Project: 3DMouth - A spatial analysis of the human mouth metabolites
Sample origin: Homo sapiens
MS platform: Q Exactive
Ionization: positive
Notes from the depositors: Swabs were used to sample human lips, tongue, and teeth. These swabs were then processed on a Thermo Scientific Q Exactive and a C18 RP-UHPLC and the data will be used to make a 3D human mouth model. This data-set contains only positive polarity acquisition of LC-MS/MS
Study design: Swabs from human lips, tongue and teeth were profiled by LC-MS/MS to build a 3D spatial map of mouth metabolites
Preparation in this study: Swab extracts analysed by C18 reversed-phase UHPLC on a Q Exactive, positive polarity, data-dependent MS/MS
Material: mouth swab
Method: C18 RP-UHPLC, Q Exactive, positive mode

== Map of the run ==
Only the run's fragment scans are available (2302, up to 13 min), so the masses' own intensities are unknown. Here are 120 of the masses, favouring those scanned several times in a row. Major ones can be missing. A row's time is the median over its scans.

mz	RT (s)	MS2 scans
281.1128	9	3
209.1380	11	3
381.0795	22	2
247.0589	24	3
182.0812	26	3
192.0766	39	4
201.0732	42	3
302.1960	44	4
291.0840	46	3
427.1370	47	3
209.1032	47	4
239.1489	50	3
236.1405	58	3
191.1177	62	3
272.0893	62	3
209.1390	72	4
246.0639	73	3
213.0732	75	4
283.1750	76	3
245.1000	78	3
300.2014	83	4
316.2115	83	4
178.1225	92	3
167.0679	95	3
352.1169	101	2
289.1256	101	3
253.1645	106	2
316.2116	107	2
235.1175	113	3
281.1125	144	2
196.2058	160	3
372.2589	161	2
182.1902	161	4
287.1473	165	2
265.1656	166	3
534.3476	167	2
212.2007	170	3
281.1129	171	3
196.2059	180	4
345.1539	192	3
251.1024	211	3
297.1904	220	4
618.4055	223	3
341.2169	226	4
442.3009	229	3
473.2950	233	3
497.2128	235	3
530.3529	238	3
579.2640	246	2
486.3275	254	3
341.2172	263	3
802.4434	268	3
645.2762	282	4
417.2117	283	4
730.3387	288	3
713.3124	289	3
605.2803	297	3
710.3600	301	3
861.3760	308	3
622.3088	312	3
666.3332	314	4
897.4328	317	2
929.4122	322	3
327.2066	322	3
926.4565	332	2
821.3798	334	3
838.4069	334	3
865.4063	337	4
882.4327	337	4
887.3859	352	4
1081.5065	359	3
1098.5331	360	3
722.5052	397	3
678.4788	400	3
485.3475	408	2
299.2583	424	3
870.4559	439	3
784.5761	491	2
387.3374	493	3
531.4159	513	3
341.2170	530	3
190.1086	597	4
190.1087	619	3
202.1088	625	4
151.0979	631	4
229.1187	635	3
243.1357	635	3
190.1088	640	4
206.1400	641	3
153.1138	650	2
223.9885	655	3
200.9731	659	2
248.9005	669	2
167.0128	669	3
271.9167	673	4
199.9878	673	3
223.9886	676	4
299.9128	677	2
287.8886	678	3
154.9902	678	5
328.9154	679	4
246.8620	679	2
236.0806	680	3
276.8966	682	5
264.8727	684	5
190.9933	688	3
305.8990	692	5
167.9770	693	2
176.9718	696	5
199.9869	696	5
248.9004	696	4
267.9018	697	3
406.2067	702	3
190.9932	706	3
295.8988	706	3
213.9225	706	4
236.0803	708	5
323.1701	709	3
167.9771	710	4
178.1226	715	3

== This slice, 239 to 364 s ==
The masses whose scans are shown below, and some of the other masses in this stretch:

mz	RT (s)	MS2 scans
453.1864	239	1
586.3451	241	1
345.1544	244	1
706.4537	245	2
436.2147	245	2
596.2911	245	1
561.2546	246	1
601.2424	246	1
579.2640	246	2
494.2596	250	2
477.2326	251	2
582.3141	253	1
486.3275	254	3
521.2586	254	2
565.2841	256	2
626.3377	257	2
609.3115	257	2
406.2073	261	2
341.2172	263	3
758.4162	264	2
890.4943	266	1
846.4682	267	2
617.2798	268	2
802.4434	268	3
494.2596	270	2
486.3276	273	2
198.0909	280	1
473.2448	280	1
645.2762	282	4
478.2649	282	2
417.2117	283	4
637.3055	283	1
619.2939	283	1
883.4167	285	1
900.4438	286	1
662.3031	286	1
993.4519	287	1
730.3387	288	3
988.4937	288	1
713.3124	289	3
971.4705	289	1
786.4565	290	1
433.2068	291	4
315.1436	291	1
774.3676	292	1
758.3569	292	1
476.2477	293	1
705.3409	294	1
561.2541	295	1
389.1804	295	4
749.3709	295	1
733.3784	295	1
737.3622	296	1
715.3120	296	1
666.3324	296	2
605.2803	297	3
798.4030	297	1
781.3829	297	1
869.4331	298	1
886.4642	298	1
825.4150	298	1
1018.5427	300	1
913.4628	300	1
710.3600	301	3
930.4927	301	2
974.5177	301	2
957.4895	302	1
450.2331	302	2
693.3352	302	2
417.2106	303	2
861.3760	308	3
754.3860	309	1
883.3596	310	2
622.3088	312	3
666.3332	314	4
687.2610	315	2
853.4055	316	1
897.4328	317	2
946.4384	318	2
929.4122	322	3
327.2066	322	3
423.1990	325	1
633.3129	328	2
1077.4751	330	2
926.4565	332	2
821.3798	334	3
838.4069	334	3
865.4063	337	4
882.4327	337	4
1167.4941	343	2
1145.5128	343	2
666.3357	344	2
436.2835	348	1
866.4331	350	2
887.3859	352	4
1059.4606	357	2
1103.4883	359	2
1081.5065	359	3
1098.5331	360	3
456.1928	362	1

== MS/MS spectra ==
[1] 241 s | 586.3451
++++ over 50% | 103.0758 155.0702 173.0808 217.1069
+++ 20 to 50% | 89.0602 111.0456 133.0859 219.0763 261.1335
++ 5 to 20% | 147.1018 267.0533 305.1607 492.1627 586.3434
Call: Likely formula C26H48O13 ([M+NH4]+, ion C26H52NO13+). Estimated probability 0.85.
Peaks: 89.0602 C4H9O2+; 103.0758 C5H11O2+; 133.0859 C6H13O3+; 147.1018 C7H15O3+; 173.0808 C8H13O4+; 217.1069 C10H17O5+; 261.1335 C12H21O6+; 305.1607 C14H25O7+; 586.3434 C26H52NO13+ precursor

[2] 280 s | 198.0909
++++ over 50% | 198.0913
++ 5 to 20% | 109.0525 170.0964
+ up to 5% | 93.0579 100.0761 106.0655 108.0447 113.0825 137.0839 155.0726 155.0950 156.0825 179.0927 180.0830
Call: The ion is C13H12NO+.

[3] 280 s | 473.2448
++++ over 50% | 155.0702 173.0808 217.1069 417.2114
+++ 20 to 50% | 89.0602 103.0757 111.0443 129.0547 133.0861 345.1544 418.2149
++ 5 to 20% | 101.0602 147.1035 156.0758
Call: Low-mass fragments fit 103.0757 C5H11O2+, 101.0602 C5H9O2+, 89.0602 C4H9O2+. Tentative formulas, best first: C17H37N4O11+ 0.12. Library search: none.

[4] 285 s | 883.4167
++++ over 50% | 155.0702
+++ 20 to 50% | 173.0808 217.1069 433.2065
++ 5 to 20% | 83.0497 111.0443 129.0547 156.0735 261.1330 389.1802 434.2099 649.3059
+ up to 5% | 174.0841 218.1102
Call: Tentative composition C40H67O21+. Estimated probability 0.54.
Peaks: 83.0497 C5H7O+; 111.0443 C6H7O2+; 129.0547 C6H9O3+; 173.0808 C8H13O4+; 217.1069 C10H17O5+; 261.1330 C12H21O6+; 389.1802 C18H29O9+; 433.2065 C20H33O10+; 649.3059 C30H49O15+

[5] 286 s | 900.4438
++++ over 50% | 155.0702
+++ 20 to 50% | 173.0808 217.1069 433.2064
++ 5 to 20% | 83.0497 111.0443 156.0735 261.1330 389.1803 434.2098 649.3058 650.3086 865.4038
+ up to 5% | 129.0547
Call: Likely formula C40H66O21 ([M+NH4]+, ion C40H70NO21+). Estimated probability 0.85.
Peaks: 83.0497 C5H7O+; 111.0443 C6H7O2+; 129.0547 C6H9O3+; 173.0808 C8H13O4+; 217.1069 C10H17O5+; 261.1330 C12H21O6+; 389.1803 C18H29O9+; 433.2064 C20H33O10+; 649.3058 C30H49O15+

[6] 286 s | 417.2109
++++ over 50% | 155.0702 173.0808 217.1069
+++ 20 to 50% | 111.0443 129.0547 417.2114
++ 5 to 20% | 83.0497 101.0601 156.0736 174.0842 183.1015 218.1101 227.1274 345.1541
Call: Likely formula C20H32O9 ([M+H]+, ion C20H33O9+). Estimated probability 0.73.
Peaks: 83.0497 C5H7O+; 101.0601 C5H9O2+; 111.0443 C6H7O2+; 129.0547 C6H9O3+; 173.0808 C8H13O4+; 183.1015 C10H15O3+; 217.1069 C10H17O5+; 227.1274 C12H19O4+; 345.1541 C16H25O8+; 417.2114 C20H33O9+ precursor
Possible structures for C20H32O9 [M+H]+ (probability): O=C1CCCCC(=O)OCCOCCOC(=O)CCCCC(=O)OCCCCO1 (in silico), p=12%; CC1CCOC(=O)CCCCC(=O)OCCOCCOC(=O)CCCCC(=O)O1 (in silico), p=3%; not listed, p=85%

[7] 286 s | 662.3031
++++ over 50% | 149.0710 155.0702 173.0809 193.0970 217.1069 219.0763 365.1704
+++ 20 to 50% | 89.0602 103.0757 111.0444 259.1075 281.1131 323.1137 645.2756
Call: Tentative composition C31H44N5O11+. Estimated probability 0.63.
Peaks: 89.0602 C4H9O2+; 103.0757 C5H11O2+; 111.0444 C6H7O2+; 149.0710 C8H9N2O+; 173.0809 C8H13O4+; 193.0970 C10H13N2O2+; 217.1069 C10H17O5+; 219.0763 C11H11N2O3+; 259.1075 C14H15N2O3+; 281.1131 C13H17N2O5+; 645.2756 C31H41N4O11+

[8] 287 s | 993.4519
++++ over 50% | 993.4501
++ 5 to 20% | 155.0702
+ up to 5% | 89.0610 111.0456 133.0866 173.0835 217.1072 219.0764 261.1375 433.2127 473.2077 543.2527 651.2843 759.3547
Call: Likely formula C44H74O23 ([M+Na]+, ion C44H74NaO23+). Another ion of the same compound would help confirm this. Estimated probability 0.73.
Peaks: 89.0610 C4H9O2+; 133.0866 C6H13O3+; 217.1072 C10H17O5+; 759.3547 C29H59O22+; 993.4501 C44H74NaO23+ precursor

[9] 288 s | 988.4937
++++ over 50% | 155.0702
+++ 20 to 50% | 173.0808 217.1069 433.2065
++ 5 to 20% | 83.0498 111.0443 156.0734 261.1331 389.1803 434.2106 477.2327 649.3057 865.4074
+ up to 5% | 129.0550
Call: Comes out with scan 8, and together they fit one molecule, C44H74O23, as [M+Na]+ there and [M+NH4]+ here. The ion is then C44H78NO23+.
Peaks: 83.0498 C5H7O+; 111.0443 C6H7O2+; 129.0550 C6H9O3+; 173.0808 C8H13O4+; 217.1069 C10H17O5+; 261.1331 C12H21O6+; 389.1803 C18H29O9+; 433.2065 C20H33O10+; 477.2327 C22H37O11+; 649.3057 C30H49O15+

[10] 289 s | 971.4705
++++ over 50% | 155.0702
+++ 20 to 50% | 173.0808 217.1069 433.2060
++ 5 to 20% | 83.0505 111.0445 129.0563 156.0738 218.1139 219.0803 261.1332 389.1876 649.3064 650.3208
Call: Comes out with scan 8, and together they fit one molecule, C44H74O23, as [M+Na]+ there and [M+H]+ here. So this ion is probably C44H75O23+.
Peaks: 111.0445 C6H7O2+; 173.0808 C8H13O4+; 217.1069 C10H17O5+; 219.0803 C16H11O+; 261.1332 C12H21O6+; 433.2060 C20H33O10+; 649.3064 C30H49O15+

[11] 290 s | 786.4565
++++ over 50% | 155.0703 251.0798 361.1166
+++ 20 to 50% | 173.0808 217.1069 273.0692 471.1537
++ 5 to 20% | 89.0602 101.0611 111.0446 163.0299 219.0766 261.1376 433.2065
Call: Low-mass fragments fit 111.0446 C6H7O2+, 89.0602 C4H9O2+. Formula: undetermined. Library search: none.

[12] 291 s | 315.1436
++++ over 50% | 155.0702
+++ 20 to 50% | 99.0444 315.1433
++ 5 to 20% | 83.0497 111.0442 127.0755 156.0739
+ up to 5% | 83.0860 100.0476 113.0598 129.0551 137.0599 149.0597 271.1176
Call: Tentative formulas, best first: C15H23O7+ 0.87. If right, neutral C15H22O7, [M+H]+. Assuming C15H23O7+: peaks explained: 127.0755 C7H11O2+, 113.0598 C6H9O2+, 111.0442 C6H7O2+, 99.0444 C5H7O2+, 83.0497 C5H7O+. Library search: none.

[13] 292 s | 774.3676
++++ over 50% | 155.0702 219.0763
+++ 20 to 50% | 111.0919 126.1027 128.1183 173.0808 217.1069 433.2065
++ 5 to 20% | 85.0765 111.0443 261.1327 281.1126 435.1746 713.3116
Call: Low-mass fragments fit 128.1183 C6H14N3+, 126.1027 C6H12N3+, 111.0919 C6H11N2+, 85.0765 C4H9N2+. Formula: undetermined. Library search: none.

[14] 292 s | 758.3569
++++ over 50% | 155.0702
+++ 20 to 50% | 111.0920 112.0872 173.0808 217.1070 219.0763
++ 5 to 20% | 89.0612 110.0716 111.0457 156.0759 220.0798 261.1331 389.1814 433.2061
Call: Low-mass fragments fit 111.0920 C6H11N2+. Formula: undetermined. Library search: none.

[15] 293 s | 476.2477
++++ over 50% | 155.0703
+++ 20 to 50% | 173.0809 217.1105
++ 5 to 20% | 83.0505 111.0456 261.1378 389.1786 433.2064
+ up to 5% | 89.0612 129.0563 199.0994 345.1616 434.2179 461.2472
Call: Tentative composition C22H38NO10+. Another ion of the same compound would help confirm this. Estimated probability 0.73.
Peaks: 173.0809 C8H13O4+; 217.1105 C13H15NO2+•; 433.2064 C20H33O10+

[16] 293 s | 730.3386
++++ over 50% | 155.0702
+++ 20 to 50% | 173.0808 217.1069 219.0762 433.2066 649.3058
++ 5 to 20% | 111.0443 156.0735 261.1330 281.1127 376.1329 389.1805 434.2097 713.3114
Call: Tentative formulas, best first: C33H52N3O15+ 0.22. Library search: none.

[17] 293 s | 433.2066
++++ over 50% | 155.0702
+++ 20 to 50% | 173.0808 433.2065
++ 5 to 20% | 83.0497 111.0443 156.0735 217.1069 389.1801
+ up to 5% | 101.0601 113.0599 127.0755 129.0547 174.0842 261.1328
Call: Tentatively 1,4,7,14,17,20-hexaoxacyclohexacosane-8,13,21,26-tetrone, O=C1CCCCC(=O)OCCOCCOC(=O)CCCCC(=O)OCCOCCO1 (C20H32O10, [M+H]+). Estimated probability 0.67.
Peaks: 83.0497 C5H7O+; 111.0443 C6H7O2+; 127.0755 C7H11O2+; 173.0808 C8H13O4+; 217.1069 C10H17O5+; 389.1801 C18H29O9+; 433.2065 C20H33O10+ precursor
Possible structures for C20H32O10 [M+H]+ (probability): 1,4,7,14,17,20-hexaoxacyclohexacosane-8,13,21,26-tetrone, O=C1CCCCC(=O)OCCOCCOC(=O)CCCCC(=O)OCCOCCO1, p=67%; not listed, p=33%

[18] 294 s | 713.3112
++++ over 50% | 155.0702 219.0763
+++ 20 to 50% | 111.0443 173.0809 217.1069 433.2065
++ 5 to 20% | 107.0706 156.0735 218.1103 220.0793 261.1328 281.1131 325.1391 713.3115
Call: Low-mass fragments fit 107.0706 C4H11O3+. Formula: undetermined. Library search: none.

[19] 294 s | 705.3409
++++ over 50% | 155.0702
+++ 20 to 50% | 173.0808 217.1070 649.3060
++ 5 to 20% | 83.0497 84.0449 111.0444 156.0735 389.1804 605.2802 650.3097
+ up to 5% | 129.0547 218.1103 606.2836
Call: Low-mass fragments fit 84.0449 C4H6NO+, 83.0497 C5H7O+. Formula: undetermined. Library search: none.

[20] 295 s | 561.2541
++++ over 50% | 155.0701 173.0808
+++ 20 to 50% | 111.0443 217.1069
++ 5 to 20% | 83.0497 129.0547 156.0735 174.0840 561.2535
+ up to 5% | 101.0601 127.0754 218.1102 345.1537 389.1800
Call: Tentative composition C26H41O13+. Another ion of the same compound would help confirm this. Estimated probability 0.78.
Peaks: 83.0497 C5H7O+; 101.0601 C5H9O2+; 111.0443 C6H7O2+; 127.0754 C7H11O2+; 129.0547 C6H9O3+; 173.0808 C8H13O4+; 217.1069 C10H17O5+; 345.1537 C16H25O8+; 389.1800 C18H29O9+; 561.2535 C26H41O13+ precursor

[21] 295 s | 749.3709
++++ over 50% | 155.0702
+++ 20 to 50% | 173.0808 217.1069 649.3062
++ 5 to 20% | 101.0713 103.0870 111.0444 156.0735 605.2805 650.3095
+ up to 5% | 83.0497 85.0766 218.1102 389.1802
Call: Low-mass fragments fit 103.0870 C4H11N2O+, 101.0713 C4H9N2O+. Formula: undetermined. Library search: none.

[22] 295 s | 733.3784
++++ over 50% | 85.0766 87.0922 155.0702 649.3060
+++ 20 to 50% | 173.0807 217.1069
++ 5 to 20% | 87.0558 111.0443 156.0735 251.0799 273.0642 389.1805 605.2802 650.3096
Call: Low-mass fragments fit 87.0922 C4H11N2+, 87.0558 C3H7N2O+, 85.0766 C4H9N2+. Formula: undetermined. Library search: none.

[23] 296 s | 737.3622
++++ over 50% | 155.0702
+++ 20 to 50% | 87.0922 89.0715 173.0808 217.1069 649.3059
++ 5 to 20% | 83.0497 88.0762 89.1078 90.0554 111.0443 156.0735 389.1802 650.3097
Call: Low-mass fragments fit 90.0554 C3H8NO2+, 89.1078 C4H13N2+, 89.0715 C3H9N2O+, 88.0762 C4H10NO+, 87.0922 C4H11N2+, 83.0497 C5H7O+. Formula: undetermined. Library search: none.

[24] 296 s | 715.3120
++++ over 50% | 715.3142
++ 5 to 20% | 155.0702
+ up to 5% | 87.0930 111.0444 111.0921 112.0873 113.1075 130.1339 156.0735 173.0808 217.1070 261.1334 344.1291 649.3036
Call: Tentative composition C32H52NaO16+. Another ion of the same compound would help confirm this. Estimated probability 0.81.
Peaks: 111.0444 C6H7O2+; 173.0808 C8H13O4+; 217.1070 C10H17O5+; 261.1334 C12H21O6+; 649.3036 C28H50NaO15+; 715.3142 C32H52NaO16+ precursor

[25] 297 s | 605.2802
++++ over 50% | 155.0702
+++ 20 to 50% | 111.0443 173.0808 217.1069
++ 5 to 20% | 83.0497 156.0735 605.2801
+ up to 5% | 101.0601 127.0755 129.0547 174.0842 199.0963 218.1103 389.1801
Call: Likely formula C28H44O14 ([M+H]+, ion C28H45O14+). Estimated probability 0.71.
Peaks: 83.0497 C5H7O+; 111.0443 C6H7O2+; 127.0755 C7H11O2+; 173.0808 C8H13O4+; 217.1069 C10H17O5+; 389.1801 C18H29O9+; 605.2801 C28H45O14+ precursor

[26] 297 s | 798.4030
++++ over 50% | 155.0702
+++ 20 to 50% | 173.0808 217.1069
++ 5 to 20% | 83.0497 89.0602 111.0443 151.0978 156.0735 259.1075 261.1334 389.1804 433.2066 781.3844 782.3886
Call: Low-mass fragments fit 89.0602 C4H9O2+, 83.0497 C5H7O+. Formula: undetermined. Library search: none.

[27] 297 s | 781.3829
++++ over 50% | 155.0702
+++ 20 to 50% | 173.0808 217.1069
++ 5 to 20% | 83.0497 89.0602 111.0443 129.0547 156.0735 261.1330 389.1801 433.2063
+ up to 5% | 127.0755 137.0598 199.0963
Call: Low-mass fragments fit 89.0602 C4H9O2+, 83.0497 C5H7O+. Formula: undetermined. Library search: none.

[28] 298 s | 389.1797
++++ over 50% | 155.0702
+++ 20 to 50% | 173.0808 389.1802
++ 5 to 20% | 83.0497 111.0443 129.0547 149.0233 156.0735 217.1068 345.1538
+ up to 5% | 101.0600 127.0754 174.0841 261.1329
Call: Tentatively 1,4,7,14,17-pentaoxacyclotricosane-8,13,18,23-tetrone, O=C1CCCCC(=O)OCCOC(=O)CCCCC(=O)OCCOCCO1 (C18H28O9, [M+H]+). Estimated probability 0.65.
Peaks: 83.0497 C5H7O+; 111.0443 C6H7O2+; 127.0754 C7H11O2+; 129.0547 C6H9O3+; 149.0233 C8H5O3+; 173.0808 C8H13O4+; 217.1068 C10H17O5+; 261.1329 C12H21O6+; 345.1538 C16H25O8+; 389.1802 C18H29O9+ precursor
Possible structures for C18H28O9 [M+H]+ (probability): 1,4,7,14,17-pentaoxacyclotricosane-8,13,18,23-tetrone, O=C1CCCCC(=O)OCCOC(=O)CCCCC(=O)OCCOCCO1, p=65%; not listed, p=35%

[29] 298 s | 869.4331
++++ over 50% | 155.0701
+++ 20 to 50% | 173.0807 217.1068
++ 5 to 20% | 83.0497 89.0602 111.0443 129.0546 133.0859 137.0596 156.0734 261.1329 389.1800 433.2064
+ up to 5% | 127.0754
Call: Tentative composition C40H69O20+. Another ion of the same compound would help confirm this. Estimated probability 0.69.
Peaks: 83.0497 C5H7O+; 89.0602 C4H9O2+; 111.0443 C6H7O2+; 127.0754 C7H11O2+; 129.0546 C6H9O3+; 133.0859 C6H13O3+; 137.0596 C8H9O2+; 173.0807 C8H13O4+; 217.1068 C10H17O5+; 261.1329 C12H21O6+; 389.1800 C18H29O9+; 433.2064 C20H33O10+

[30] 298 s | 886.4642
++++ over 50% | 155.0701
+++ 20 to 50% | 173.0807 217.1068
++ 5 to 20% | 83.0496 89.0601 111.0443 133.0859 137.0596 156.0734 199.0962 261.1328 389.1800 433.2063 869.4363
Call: Tentative composition C40H72NO20+. Estimated probability 0.84.
Peaks: 83.0496 C5H7O+; 89.0601 C4H9O2+; 111.0443 C6H7O2+; 133.0859 C6H13O3+; 137.0596 C8H9O2+; 173.0807 C8H13O4+; 199.0962 C10H15O4+; 217.1068 C10H17O5+; 261.1328 C12H21O6+; 389.1800 C18H29O9+; 433.2063 C20H33O10+; 869.4363 C40H69O20+

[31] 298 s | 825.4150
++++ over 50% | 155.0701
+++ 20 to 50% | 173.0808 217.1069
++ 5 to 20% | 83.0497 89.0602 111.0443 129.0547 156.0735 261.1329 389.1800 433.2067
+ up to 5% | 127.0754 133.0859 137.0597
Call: Low-mass fragments fit 89.0602 C4H9O2+, 83.0497 C5H7O+. Formula: undetermined. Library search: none.

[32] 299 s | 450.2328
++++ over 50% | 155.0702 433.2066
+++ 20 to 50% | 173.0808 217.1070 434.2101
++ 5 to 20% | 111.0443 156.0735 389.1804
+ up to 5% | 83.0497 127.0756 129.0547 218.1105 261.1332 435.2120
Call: [M+NH4]+ of C20H32O10, probably 1,4,7,14,17,20-hexaoxacyclohexacosane-8,13,21,26-tetrone, O=C1CCCCC(=O)OCCOCCOC(=O)CCCCC(=O)OCCOCCO1. Estimated probability 0.74. Class: Carboxylic acids and derivatives.
Peaks: 83.0497 C5H7O+; 111.0443 C6H7O2+; 173.0808 C8H13O4+; 217.1070 C10H17O5+; 389.1804 C18H29O9+; 433.2066 C20H33O10+
Possible structures for C20H32O10 [M+NH4]+ (probability): 1,4,7,14,17,20-hexaoxacyclohexacosane-8,13,21,26-tetrone, O=C1CCCCC(=O)OCCOCCOC(=O)CCCCC(=O)OCCOCCO1, p=74%; not listed, p=26%

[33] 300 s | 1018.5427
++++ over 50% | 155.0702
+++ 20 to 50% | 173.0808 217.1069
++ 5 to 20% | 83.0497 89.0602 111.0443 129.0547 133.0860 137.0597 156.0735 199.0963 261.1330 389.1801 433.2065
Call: Tentative composition C46H84NO23+. Estimated probability 0.58.
Peaks: 83.0497 C5H7O+; 89.0602 C4H9O2+; 111.0443 C6H7O2+; 129.0547 C6H9O3+; 133.0860 C6H13O3+; 137.0597 C8H9O2+; 173.0808 C8H13O4+; 199.0963 C10H15O4+; 217.1069 C10H17O5+; 261.1330 C12H21O6+; 389.1801 C18H29O9+; 433.2065 C20H33O10+

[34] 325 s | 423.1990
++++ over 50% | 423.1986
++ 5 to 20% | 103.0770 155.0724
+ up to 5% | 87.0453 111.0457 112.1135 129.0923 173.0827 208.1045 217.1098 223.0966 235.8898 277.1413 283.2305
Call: The ion is C20H32NaO8+. Another ion of the same compound would help confirm this.

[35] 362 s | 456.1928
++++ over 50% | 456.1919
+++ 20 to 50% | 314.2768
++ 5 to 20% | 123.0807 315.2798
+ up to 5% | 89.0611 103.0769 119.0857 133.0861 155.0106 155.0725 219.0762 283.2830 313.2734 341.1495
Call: Low-mass fragments fit 119.0857 C9H11+. Formula: undetermined. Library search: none.

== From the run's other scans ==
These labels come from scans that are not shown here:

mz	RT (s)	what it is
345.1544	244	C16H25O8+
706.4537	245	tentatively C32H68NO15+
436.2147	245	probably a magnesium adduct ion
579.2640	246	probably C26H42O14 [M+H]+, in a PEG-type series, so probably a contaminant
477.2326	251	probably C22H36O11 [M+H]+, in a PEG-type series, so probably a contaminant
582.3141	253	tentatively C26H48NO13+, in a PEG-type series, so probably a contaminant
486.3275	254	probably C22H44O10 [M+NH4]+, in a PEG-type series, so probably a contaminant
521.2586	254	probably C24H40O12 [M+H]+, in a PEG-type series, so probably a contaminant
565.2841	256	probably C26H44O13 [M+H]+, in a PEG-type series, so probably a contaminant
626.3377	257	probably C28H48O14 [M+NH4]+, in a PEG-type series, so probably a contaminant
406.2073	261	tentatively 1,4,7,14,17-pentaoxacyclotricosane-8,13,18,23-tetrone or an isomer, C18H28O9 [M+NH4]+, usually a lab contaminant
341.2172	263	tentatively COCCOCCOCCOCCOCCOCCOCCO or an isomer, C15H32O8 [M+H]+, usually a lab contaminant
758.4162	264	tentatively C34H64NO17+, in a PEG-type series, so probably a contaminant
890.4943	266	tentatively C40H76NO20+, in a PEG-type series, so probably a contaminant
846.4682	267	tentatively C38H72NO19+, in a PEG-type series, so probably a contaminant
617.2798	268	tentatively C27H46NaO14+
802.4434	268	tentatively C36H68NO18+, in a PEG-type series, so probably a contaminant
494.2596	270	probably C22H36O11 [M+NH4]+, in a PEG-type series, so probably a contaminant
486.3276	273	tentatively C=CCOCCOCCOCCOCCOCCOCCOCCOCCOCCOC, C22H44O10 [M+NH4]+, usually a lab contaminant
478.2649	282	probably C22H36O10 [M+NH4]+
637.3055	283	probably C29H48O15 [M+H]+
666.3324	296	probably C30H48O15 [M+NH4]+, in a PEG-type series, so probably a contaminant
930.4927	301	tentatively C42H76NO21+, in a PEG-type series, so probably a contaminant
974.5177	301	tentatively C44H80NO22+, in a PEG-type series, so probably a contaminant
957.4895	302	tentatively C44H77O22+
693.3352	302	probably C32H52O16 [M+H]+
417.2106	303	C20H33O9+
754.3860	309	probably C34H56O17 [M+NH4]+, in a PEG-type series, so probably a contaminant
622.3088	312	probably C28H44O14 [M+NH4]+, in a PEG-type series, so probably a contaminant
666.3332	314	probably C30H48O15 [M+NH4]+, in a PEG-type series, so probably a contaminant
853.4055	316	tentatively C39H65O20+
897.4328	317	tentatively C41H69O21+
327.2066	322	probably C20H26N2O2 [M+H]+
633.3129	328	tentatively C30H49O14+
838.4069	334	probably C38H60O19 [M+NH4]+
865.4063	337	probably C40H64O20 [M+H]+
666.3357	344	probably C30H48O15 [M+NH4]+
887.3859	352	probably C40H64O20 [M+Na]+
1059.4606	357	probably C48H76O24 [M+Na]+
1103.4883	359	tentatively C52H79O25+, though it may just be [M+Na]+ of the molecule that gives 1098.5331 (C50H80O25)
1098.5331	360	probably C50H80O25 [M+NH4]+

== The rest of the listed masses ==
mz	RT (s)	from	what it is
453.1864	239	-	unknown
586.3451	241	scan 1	probably C26H48O13 [M+NH4]+, in a PEG-type series, so probably a contaminant
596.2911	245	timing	probably [M+NH4]+ of the molecule that gives 579.2640 (C26H42O14), in a PEG-type series, so probably a contaminant
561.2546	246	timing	probably [M+H-H2O]+ of the molecule that gives 579.2640 (C26H42O14), in a PEG-type series, so probably a contaminant
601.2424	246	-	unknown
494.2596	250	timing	probably [M+NH4]+ of the molecule that gives 477.2326 (C22H36O11), in a PEG-type series, so probably a contaminant
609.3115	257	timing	probably [M+H]+ of the molecule that gives 626.3377 (C28H48O14), in a PEG-type series, so probably a contaminant
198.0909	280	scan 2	probably C13H12NO+
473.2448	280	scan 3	unknown
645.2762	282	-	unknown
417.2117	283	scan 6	probably C20H32O9 [M+H]+
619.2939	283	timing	probably [M+H-H2O]+ of the molecule that gives 637.3055 (C29H48O15)
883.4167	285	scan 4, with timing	probably [M+H]+ of the molecule that gives 900.4438 (C40H66O21)
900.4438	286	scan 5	probably C40H66O21 [M+NH4]+
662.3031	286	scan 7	tentatively C31H44N5O11+
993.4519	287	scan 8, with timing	probably [M+Na]+ of the molecule that gives 988.4937 (C44H74O23)
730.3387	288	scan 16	unknown
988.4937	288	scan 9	probably C44H74O23 [M+NH4]+
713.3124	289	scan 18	unknown
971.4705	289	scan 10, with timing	probably [M+H]+ of the molecule that gives 988.4937 (C44H74O23)
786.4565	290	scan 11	unknown
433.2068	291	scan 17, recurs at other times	tentatively 1,4,7,14,17,20-hexaoxacyclohexacosane-8,13,21,26-tetrone, C20H32O10 [M+H]+, usually a lab contaminant (perhaps background, or a peak's tail)
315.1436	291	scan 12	unknown
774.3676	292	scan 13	unknown
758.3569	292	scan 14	unknown
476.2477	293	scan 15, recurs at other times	tentatively C22H38NO10+ (perhaps background, or a peak's tail)
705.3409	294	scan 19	unknown
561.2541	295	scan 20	tentatively C26H41O13+
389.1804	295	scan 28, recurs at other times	tentatively 1,4,7,14,17-pentaoxacyclotricosane-8,13,18,23-tetrone, C18H28O9 [M+H]+, usually a lab contaminant (perhaps background, or a peak's tail)
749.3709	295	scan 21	unknown
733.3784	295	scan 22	unknown
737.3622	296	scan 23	unknown
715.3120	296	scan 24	tentatively C32H52NaO16+
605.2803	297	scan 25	probably C28H44O14 [M+H]+
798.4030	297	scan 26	unknown
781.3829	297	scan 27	unknown
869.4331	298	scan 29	tentatively C40H69O20+
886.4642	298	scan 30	tentatively C40H72NO20+, in a PEG-type series, so probably a contaminant
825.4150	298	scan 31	unknown
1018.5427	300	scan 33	tentatively C46H84NO23+, in a PEG-type series, so probably a contaminant
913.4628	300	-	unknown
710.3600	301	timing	probably [M+NH4]+ of the molecule that gives 693.3352 (C32H52O16)
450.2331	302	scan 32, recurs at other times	likely 1,4,7,14,17,20-hexaoxacyclohexacosane-8,13,21,26-tetrone, C20H32O10 [M+NH4]+, usually a lab contaminant (perhaps background, or a peak's tail)
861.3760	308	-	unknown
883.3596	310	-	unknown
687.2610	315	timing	probably [M+K]+ of the molecule that gives 666.3332 (C30H48O15), in a PEG-type series, so probably a contaminant
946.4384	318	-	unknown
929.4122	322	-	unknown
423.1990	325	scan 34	probably C20H32NaO8+
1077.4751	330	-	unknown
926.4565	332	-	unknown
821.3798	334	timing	probably [M+H]+ of the molecule that gives 838.4069 (C38H60O19)
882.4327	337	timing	probably [M+NH4]+ of the molecule that gives 865.4063 (C40H64O20)
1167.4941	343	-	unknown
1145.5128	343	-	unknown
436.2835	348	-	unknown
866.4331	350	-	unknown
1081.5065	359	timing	probably [M+H]+ of the molecule that gives 1098.5331 (C50H80O25)
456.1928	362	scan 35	unknown

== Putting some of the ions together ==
- At 246 s, 3 masses probably come from one molecule, C26H42O14, in a PEG-type series, so probably a contaminant: 579.2640 [M+H]+, 596.2911 [M+NH4]+ and 561.2546 [M+H-H2O]+.
- At 251 s, 2 masses probably come from one molecule, C22H36O11, in a PEG-type series, so probably a contaminant: 477.2326 [M+H]+ and 494.2596 [M+NH4]+.
- At 257 s, 2 masses probably come from one molecule, C28H48O14, in a PEG-type series, so probably a contaminant: 626.3377 [M+NH4]+ and 609.3115 [M+H]+.
- At 283 s, 2 masses probably come from one molecule, C29H48O15: 637.3055 [M+H]+ and 619.2939 [M+H-H2O]+.
- At 286 s, 2 masses probably come from one molecule, C40H66O21: 900.4438 [M+NH4]+ and 883.4167 [M+H]+.
- At 288 s, 3 masses probably come from one molecule, C44H74O23: 988.4937 [M+NH4]+, 971.4705 [M+H]+ and 993.4519 [M+Na]+.
- At 302 s, 2 masses probably come from one molecule, C32H52O16: 693.3352 [M+H]+ and 710.3600 [M+NH4]+.
- At 314 s, 2 masses probably come from one molecule, C30H48O15, in a PEG-type series, so probably a contaminant: 666.3332 [M+NH4]+ and 687.2610 [M+K]+.
- At 334 s, 2 masses probably come from one molecule, C38H60O19: 838.4069 [M+NH4]+ and 821.3798 [M+H]+.
- At 337 s, 2 masses probably come from one molecule, C40H64O20: 865.4063 [M+H]+ and 882.4327 [M+NH4]+.
- At 360 s, 2 masses probably come from one molecule, C50H80O25: 1098.5331 [M+NH4]+ and 1081.5065 [M+H]+.